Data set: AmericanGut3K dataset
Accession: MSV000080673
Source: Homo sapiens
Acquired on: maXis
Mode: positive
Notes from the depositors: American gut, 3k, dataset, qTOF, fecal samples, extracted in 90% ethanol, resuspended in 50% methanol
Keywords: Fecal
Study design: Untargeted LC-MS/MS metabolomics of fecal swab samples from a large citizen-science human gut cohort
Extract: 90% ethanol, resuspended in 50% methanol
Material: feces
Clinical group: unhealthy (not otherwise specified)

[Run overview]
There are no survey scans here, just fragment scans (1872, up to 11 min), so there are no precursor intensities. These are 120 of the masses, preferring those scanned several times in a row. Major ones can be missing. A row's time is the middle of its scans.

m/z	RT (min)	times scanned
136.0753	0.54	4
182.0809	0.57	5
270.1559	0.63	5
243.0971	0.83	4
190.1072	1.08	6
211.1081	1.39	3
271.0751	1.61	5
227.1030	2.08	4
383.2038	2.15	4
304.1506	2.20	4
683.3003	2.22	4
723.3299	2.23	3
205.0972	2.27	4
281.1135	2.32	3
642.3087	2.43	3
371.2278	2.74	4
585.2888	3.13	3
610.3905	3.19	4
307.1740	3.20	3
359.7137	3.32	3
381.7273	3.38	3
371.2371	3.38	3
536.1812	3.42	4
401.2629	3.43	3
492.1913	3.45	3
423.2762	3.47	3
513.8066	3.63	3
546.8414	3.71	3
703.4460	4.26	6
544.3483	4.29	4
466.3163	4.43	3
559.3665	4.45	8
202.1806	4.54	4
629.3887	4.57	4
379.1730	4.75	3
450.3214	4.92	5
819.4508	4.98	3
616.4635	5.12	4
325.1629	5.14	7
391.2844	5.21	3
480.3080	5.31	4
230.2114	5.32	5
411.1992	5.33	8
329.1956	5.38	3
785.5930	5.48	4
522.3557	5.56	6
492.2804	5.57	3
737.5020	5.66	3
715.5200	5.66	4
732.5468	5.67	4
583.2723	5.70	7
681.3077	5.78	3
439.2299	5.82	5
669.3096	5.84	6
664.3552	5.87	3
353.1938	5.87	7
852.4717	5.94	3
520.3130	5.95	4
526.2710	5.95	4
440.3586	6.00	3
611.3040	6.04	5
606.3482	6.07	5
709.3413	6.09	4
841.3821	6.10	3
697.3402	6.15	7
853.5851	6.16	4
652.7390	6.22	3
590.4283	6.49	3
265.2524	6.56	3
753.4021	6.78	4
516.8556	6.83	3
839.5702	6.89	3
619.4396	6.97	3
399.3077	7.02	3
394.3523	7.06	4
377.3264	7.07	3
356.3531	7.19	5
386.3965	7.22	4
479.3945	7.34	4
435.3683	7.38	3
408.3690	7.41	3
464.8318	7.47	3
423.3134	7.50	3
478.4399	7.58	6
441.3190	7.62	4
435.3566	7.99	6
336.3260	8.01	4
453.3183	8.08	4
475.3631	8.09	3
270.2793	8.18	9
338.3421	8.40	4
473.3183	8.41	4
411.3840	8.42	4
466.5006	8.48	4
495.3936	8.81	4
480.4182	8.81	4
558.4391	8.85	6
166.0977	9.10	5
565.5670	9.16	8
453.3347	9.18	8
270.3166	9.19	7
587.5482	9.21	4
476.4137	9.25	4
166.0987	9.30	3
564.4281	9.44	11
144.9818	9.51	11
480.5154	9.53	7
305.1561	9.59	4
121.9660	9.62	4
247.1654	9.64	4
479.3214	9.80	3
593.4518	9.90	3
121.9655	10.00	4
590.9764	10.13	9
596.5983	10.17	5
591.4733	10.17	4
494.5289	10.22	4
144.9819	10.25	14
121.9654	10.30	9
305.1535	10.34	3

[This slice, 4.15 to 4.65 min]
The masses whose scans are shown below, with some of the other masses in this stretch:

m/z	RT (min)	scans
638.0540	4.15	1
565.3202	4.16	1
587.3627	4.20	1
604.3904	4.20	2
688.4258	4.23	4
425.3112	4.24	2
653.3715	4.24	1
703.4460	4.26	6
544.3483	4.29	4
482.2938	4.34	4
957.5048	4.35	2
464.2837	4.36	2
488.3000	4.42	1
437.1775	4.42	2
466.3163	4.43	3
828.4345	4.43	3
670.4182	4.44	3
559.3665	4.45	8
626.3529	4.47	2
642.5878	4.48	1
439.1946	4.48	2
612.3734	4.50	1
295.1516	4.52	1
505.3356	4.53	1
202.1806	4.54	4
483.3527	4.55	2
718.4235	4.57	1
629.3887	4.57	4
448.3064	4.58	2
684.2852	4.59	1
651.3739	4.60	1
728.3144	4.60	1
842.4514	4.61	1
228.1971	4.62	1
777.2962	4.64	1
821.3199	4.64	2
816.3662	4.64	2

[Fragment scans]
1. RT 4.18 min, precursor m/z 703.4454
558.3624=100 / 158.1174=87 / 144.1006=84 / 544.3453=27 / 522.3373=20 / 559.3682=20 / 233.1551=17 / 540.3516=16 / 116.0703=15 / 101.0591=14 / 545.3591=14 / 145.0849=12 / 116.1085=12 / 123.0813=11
Low-mass fragments fit 116.0703 C5H10NO2+. Formula: undetermined. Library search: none.

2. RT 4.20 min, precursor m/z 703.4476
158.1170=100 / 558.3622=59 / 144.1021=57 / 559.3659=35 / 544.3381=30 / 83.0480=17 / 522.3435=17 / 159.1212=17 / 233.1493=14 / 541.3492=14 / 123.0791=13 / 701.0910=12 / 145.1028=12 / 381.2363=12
Low-mass fragments fit 144.1021 C7H14NO2+. Formula: undetermined. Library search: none.

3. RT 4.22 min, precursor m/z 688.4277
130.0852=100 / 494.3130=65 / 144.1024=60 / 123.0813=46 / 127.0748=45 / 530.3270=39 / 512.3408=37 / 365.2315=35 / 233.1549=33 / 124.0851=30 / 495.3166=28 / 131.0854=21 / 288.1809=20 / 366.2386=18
Tentative composition C35H62NO12+.
Assigned peaks:
127.0748 = C7H11O2+
130.0852 = C6H12NO2+
131.0854 = C10H11+
144.1024 = C7H14NO2+
288.1809 = C14H26NO5+
365.2315 = C21H33O5+
366.2386 = C21H34O5+•
494.3130 = C27H44NO7+
512.3408 = C24H50NO10+

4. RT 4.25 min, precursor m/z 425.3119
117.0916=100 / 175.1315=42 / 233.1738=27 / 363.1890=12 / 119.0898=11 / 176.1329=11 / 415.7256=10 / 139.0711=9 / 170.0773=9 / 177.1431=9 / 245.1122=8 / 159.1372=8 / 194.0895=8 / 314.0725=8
[M+H]+ of C21H44O8; best candidate, uncertain: PPG (7), CC(O)COC(C)COC(C)COC(C)COC(C)COC(C)COC(C)CO. Class: Organooxygen compounds.
Chance of each structure for C21H44O8 [M+H]+:
PPG (7), CC(O)COC(C)COC(C)COC(C)COC(C)COC(C)COC(C)CO: 52%
CC(O)COCC(C)OCC(C)OCC(C)OCC(C)OCC(C)OCC(C)O: 11%
other: 37%
Assigned peaks:
117.0916 = C6H13O2+
159.1372 = C9H19O2+
175.1315 = C9H19O3+
233.1738 = C12H25O4+

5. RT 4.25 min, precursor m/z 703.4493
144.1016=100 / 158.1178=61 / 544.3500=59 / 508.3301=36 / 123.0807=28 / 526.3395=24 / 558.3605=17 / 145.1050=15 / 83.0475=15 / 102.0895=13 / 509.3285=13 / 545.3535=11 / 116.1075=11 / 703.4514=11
Low-mass fragments fit 158.1178 C8H16NO2+, 123.0807 C8H11O+, 116.1075 C6H14NO+. Formula: undetermined. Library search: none.

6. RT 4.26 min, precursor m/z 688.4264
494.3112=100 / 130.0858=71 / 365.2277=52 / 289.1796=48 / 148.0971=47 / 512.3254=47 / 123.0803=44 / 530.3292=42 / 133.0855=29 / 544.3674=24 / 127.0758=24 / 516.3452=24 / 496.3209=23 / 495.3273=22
Tentative composition C35H62NO12+.
Assigned peaks:
123.0803 = C8H11O+
127.0758 = C7H11O2+
130.0858 = C6H12NO2+
133.0855 = C6H13O3+
148.0971 = C6H14NO3+
289.1796 = C18H25O3+
365.2277 = C28H29+
494.3112 = C27H44NO7+
495.3273 = C28H47O7+
530.3292 = C27H48NO9+
544.3674 = C25H54NO11+

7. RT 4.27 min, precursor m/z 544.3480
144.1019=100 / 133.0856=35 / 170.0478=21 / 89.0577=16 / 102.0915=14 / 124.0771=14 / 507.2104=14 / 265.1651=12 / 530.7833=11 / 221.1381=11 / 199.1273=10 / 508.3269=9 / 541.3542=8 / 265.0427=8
Tentative composition C28H50NO9+.
Assigned peaks:
102.0915 = C5H12NO+
133.0856 = C6H13O3+
144.1019 = C7H14NO2+
221.1381 = C10H21O5+
265.1651 = C12H25O6+
508.3269 = C28H46NO7+ loss of 2 H2O

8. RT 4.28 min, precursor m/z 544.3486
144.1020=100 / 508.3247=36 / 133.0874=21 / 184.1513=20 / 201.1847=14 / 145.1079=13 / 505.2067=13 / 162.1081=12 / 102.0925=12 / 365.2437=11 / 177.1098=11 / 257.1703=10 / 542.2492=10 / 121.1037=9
Tentative composition C28H50NO9+.
Assigned peaks:
133.0874 = C9H11N+•
144.1020 = C7H14NO2+
201.1847 = C12H25O2+
508.3247 = C28H46NO7+ loss of 2 H2O

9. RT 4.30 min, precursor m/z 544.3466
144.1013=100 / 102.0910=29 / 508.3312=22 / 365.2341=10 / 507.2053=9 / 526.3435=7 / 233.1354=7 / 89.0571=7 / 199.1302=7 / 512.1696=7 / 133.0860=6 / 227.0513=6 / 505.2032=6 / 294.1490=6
Tentative composition C28H50NO9+.
Chance of each structure for C28H49NO9 [M+H]+:
CCC(O)C(C)(O)C1OC(=O)C(C)C(O)C(C)C(OC2OC(C)CC(NC)C2O)C2(C)CC(C)=C(O2)C1C: 14%
other: 86%
Assigned peaks:
102.0910 = C5H12NO+
133.0860 = C6H13O3+
144.1013 = C7H14NO2+
294.1490 = C19H20NO2+

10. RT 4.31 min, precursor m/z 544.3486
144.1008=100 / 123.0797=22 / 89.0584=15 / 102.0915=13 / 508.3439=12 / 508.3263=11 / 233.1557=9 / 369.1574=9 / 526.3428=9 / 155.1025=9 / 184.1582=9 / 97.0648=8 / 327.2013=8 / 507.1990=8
Tentative composition C28H50NO9+.
Assigned peaks:
97.0648 = C6H9O+
102.0915 = C5H12NO+
123.0797 = C8H11O+
144.1008 = C7H14NO2+
327.2013 = C14H31O8+
508.3263 = C28H46NO7+ loss of 2 H2O

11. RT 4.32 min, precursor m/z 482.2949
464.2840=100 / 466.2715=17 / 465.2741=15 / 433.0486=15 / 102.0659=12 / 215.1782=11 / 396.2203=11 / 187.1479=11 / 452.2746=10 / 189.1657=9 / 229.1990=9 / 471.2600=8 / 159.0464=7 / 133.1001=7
Losses from the precursor: H2O to 464.2840. Low-mass fragments fit 133.1001 C10H13+. Ranked ion formulas (unconfirmed): C26H44NO5S+ 0.42. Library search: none.

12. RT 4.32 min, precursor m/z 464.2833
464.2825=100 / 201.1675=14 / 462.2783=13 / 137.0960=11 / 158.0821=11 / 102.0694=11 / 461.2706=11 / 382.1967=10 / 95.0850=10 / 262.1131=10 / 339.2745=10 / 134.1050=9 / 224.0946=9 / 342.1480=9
Tentative composition C26H42NO4S+. A better scan would help confirm this.

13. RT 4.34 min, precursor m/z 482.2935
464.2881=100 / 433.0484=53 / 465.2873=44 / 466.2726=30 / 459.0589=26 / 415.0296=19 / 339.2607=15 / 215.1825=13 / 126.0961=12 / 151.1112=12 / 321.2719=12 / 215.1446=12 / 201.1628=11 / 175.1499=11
Tentative composition C26H44NO5S+. This ion alone may not settle the call.

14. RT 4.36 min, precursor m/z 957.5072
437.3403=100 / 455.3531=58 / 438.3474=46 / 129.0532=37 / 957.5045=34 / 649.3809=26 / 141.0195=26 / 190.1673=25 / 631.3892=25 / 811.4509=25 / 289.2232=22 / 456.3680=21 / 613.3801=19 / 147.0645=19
Likely formula C48H76O19 ([M+H]+, ion C48H77O19+).
Chance of each structure for C48H76O19 [M+H]+:
CC1OC(OC2C(OC3C(OC4CCC5(C)C(CCC6(C)C5C(=O)C=C5C7CC(C)(C)CC(O)C7(C)CCC56C)C4(C)CO)OC(C(=O)O)C(O)C3O)OC(CO)C(O)C2O)C(O)C(O)C1O: 7%
CC1OC(OC2C(OC3C(OC4CCC5(C)C(CCC6(C)C5CC=C5C7CC(C)(C)CC(O)C7(C)CC(=O)C56C)C4(C)CO)OC(C(=O)O)C(O)C3O)OC(CO)C(O)C2O)C(O)C(O)C1O: 5%
other: 88%
Assigned peaks:
147.0645 = C6H11O4+
437.3403 = C30H45O2+
438.3474 = C30H46O2+•
455.3531 = C30H47O3+
613.3801 = C29H57O13+
631.3892 = C29H59O14+
649.3809 = C32H57O13+
811.4509 = C42H67O15+
957.5045 = C48H77O19+ (precursor)

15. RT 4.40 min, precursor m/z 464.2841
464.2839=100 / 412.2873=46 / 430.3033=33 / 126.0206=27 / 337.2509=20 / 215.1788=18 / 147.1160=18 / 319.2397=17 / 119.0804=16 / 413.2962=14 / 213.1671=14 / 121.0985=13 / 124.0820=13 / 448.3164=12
Low-mass fragments fit 147.1160 C11H15+, 119.0804 C4H11N2O2+. Formula: undetermined. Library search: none.

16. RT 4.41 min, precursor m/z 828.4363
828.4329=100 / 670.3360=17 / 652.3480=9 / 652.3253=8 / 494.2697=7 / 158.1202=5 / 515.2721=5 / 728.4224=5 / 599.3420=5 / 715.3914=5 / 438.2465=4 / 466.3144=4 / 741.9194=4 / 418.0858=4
Tentative composition C41H66NO16+. A better scan would help confirm this.
Assigned peaks:
438.2465 = C23H36NO7+
466.3144 = C26H44NO6+
599.3420 = C31H51O11+
652.3253 = C30H52O15+•
652.3480 = C34H52O12+•
670.3360 = C30H54O16+•
728.4224 = C37H62NO13+
828.4329 = C41H66NO16+ (precursor)

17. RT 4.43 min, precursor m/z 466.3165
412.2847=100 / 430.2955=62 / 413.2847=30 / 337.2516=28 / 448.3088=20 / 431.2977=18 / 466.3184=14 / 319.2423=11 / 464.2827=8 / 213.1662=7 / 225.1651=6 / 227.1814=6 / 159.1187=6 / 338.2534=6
Ion formula C26H44NO6+; adduct and structure open. A better scan would help confirm this.
Assigned peaks:
319.2423 = C24H31+
337.2516 = C24H33O+
412.2847 = C26H38NO3+ loss of 3 H2O
430.2955 = C26H40NO4+ loss of 2 H2O
466.3184 = C26H44NO6+ (precursor)

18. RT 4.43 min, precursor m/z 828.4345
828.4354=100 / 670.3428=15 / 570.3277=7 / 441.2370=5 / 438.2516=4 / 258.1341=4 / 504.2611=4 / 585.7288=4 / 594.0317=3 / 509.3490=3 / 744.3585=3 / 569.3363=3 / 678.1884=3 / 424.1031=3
Tentative composition C41H66NO16+. A better scan would help confirm this.
Assigned peaks:
258.1341 = C12H20NO5+
424.1031 = C22H18NO8+
438.2516 = C31H34O2+•
441.2370 = C22H35NO8+•
570.3277 = C29H48NO10+
670.3428 = C33H52NO13+
744.3585 = C39H54NO13+
828.4354 = C41H66NO16+ (precursor)

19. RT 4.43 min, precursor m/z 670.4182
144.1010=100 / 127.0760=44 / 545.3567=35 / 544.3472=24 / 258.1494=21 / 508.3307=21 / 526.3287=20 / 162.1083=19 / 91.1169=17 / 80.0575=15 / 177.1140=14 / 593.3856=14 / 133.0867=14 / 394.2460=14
Tentative composition C35H60NO11+. A better scan would help confirm this.
Assigned peaks:
127.0760 = C7H11O2+
133.0867 = C6H13O3+
144.1010 = C7H14NO2+
177.1140 = C11H15NO+•
258.1494 = C16H20NO2+
526.3287 = C32H46O6+•
544.3472 = C28H50NO9+
545.3567 = C28H51NO9+•
593.3856 = C30H57O11+ loss of C5H3N

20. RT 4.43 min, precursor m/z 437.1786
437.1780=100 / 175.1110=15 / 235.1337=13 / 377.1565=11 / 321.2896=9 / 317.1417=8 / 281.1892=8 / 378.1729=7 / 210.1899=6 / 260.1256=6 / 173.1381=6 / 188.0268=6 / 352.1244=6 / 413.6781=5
Tentative composition C20H30NaO9+.

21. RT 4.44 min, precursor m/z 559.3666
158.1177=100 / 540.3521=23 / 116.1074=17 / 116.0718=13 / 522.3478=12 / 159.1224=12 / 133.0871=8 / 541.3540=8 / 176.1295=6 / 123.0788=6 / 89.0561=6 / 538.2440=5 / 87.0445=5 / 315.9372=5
Low-mass fragments fit 158.1177 C8H16NO2+, 116.1074 C6H14NO+. Formula: undetermined. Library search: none.

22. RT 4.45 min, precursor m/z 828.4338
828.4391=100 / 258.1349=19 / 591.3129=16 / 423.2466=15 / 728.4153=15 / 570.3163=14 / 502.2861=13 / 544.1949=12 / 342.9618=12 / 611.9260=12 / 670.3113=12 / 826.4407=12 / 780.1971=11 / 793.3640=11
Tentative composition C41H66NO16+. A better scan would help confirm this.

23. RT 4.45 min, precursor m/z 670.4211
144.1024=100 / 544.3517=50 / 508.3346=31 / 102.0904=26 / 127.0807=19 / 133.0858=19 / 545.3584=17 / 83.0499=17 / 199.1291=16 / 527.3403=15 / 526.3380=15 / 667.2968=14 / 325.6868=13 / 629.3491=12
Low-mass fragments fit 144.1024 C7H14NO2+, 83.0499 C5H7O+. Formula: undetermined. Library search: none.

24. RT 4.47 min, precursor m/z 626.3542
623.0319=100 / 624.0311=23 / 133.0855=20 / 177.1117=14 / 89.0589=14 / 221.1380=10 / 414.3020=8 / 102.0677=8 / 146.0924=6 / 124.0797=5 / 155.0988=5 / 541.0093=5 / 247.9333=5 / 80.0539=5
Tentative composition C32H52NO11+. A better scan would help confirm this. Some main peaks are unassigned, so the spectrum may be mixed.

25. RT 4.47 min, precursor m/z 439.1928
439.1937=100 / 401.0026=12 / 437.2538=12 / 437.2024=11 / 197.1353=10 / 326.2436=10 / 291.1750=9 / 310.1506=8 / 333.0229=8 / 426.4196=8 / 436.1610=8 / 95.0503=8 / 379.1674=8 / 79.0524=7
Tentative composition C20H32NaO9+. A better scan would help confirm this.

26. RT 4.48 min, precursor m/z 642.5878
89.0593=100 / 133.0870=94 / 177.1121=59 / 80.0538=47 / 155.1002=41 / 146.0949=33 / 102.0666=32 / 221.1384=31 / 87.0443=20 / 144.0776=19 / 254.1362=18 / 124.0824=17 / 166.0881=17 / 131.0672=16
Low-mass fragments fit 89.0593 C4H9O2+, 87.0443 C4H7O2+. Possible markers: 89.0593 (polyethylene glycol unit). Formula: undetermined. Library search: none.

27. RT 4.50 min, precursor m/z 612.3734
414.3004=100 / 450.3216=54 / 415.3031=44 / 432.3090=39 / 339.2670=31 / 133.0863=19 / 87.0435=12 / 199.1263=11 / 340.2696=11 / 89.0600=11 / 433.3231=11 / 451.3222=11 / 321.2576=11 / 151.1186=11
Likely formula C32H53NO10 ([M+H]+, ion C32H54NO10+).
Chance of each structure for C32H53NO10 [M+H]+:
CC(CCC(=O)NCC(=O)O)C1CCC2C3CCC4CC(OC5OC(CO)C(O)C(O)C5O)CCC4(C)C3CC(O)C12C: 14%
CC(CCC(=O)NCC(=O)O)C1CCC2C3C(O)CC4CC(OC5OC(CO)C(O)C(O)C5O)CCC4(C)C3CCC12C (in silico): 8%
other: 78%
Assigned peaks:
87.0435 = C4H7O2+
89.0600 = C4H9O2+
133.0863 = C6H13O3+
321.2576 = C24H33+
339.2670 = C24H35O+
414.3004 = C26H40NO3+
432.3090 = C26H42NO4+
450.3216 = C26H44NO5+

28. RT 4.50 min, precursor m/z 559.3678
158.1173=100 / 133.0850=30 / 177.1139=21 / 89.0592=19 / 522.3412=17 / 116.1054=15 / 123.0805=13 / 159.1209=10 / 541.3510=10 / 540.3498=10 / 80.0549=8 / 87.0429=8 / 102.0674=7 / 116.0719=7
Low-mass fragments fit 123.0805 C8H11O+, 89.0592 C4H9O2+, 87.0429 C4H7O2+. Possible markers: 89.0592 (polyethylene glycol unit). Formula: undetermined. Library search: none.

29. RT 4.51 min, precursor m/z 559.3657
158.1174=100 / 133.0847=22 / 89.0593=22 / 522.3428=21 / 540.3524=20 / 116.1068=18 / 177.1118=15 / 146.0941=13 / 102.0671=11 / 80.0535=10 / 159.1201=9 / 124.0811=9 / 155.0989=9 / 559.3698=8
Low-mass fragments fit 89.0593 C4H9O2+. Possible markers: 89.0593 (polyethylene glycol unit). Formula: undetermined. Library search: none.

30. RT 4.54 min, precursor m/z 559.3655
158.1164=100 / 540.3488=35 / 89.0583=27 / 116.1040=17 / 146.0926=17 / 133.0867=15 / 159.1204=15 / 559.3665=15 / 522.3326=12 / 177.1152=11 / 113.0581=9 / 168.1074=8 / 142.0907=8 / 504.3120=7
Low-mass fragments fit 133.0867 C6H13O3+. Possible markers: 133.0867 (polyethylene glycol unit). Formula: undetermined. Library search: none.

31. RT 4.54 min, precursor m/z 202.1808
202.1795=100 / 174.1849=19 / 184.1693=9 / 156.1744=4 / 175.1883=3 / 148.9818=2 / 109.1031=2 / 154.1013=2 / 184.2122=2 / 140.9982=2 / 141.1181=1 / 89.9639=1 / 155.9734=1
Likely formula C11H23NO2 ([M+H]+, ion C11H24NO2+). A better scan would help confirm this.
Assigned peaks:
156.1744 = C10H22N+ loss of CH2O2
174.1849 = C10H24NO+ loss of CO
184.1693 = C11H22NO+ loss of H2O
202.1795 = C11H24NO2+ (precursor)

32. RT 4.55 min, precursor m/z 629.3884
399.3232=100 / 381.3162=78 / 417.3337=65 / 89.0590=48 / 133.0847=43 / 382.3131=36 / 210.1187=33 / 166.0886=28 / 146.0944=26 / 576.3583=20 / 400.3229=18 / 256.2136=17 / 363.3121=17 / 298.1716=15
Tentative composition C33H57O11+. This ion alone may not settle the call.

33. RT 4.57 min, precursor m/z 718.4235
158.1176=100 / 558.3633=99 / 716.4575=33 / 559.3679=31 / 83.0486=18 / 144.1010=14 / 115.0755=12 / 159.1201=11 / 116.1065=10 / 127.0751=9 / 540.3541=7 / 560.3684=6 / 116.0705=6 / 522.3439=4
Low-mass fragments fit 158.1176 C8H16NO2+, 116.0705 C5H10NO2+, 115.0755 C6H11O2+. Formula: undetermined. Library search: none.

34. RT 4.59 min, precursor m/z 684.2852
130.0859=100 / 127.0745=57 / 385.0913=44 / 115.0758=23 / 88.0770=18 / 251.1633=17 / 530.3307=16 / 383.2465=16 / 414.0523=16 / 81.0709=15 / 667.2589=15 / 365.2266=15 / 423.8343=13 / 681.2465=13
Losses from the precursor: NH3 to 667.2589. Low-mass fragments fit 115.0758 C6H11O2+. Formula: undetermined. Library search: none.

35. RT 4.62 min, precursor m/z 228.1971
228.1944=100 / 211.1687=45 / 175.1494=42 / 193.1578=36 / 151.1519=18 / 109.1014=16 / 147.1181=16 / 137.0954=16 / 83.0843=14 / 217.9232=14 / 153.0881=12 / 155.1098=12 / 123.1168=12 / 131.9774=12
Tentative composition C13H26NO2+.

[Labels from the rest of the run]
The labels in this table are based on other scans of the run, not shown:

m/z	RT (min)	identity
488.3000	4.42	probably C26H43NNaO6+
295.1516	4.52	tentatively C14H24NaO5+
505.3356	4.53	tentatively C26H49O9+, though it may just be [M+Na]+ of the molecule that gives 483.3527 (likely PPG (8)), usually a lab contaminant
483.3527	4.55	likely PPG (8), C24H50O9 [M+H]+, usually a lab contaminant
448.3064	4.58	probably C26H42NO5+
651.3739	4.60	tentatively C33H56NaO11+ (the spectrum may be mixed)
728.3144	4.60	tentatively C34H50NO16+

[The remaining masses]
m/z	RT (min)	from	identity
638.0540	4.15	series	probably a PEG-type polymer or detergent, in a series 44.026 Da apart in neutral mass
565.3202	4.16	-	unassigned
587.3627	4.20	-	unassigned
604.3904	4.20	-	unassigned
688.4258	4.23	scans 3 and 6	tentatively C35H62NO12+
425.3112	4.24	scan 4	tentatively PPG (7), C21H44O8 [M+H]+, usually a lab contaminant
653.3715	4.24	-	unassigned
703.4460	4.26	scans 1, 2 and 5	unassigned
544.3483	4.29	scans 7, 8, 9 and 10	tentatively C28H50NO9+
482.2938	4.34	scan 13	tentatively C26H44NO5S+
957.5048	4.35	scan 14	probably C48H76O19 [M+H]+
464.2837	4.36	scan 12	tentatively C26H42NO4S+
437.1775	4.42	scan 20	tentatively C20H30NaO9+
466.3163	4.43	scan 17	probably C26H44NO6+
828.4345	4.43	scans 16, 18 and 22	tentatively C41H66NO16+
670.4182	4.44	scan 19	tentatively C35H60NO11+
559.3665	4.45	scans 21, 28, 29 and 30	unassigned
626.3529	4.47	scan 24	tentatively C32H52NO11+ (the spectrum may be mixed)
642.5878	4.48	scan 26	unassigned
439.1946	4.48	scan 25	tentatively C20H32NaO9+
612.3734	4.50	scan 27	probably C32H53NO10 [M+H]+
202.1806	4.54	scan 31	probably C11H23NO2 [M+H]+
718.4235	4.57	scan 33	unassigned
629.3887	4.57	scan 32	tentatively C33H57O11+
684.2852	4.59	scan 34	unassigned
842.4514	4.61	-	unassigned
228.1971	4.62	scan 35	tentatively C13H26NO2+
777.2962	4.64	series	probably a PEG-type polymer or detergent, in a series 44.026 Da apart in neutral mass
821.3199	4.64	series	probably a PEG-type polymer or detergent, in a series 44.026 Da apart in neutral mass
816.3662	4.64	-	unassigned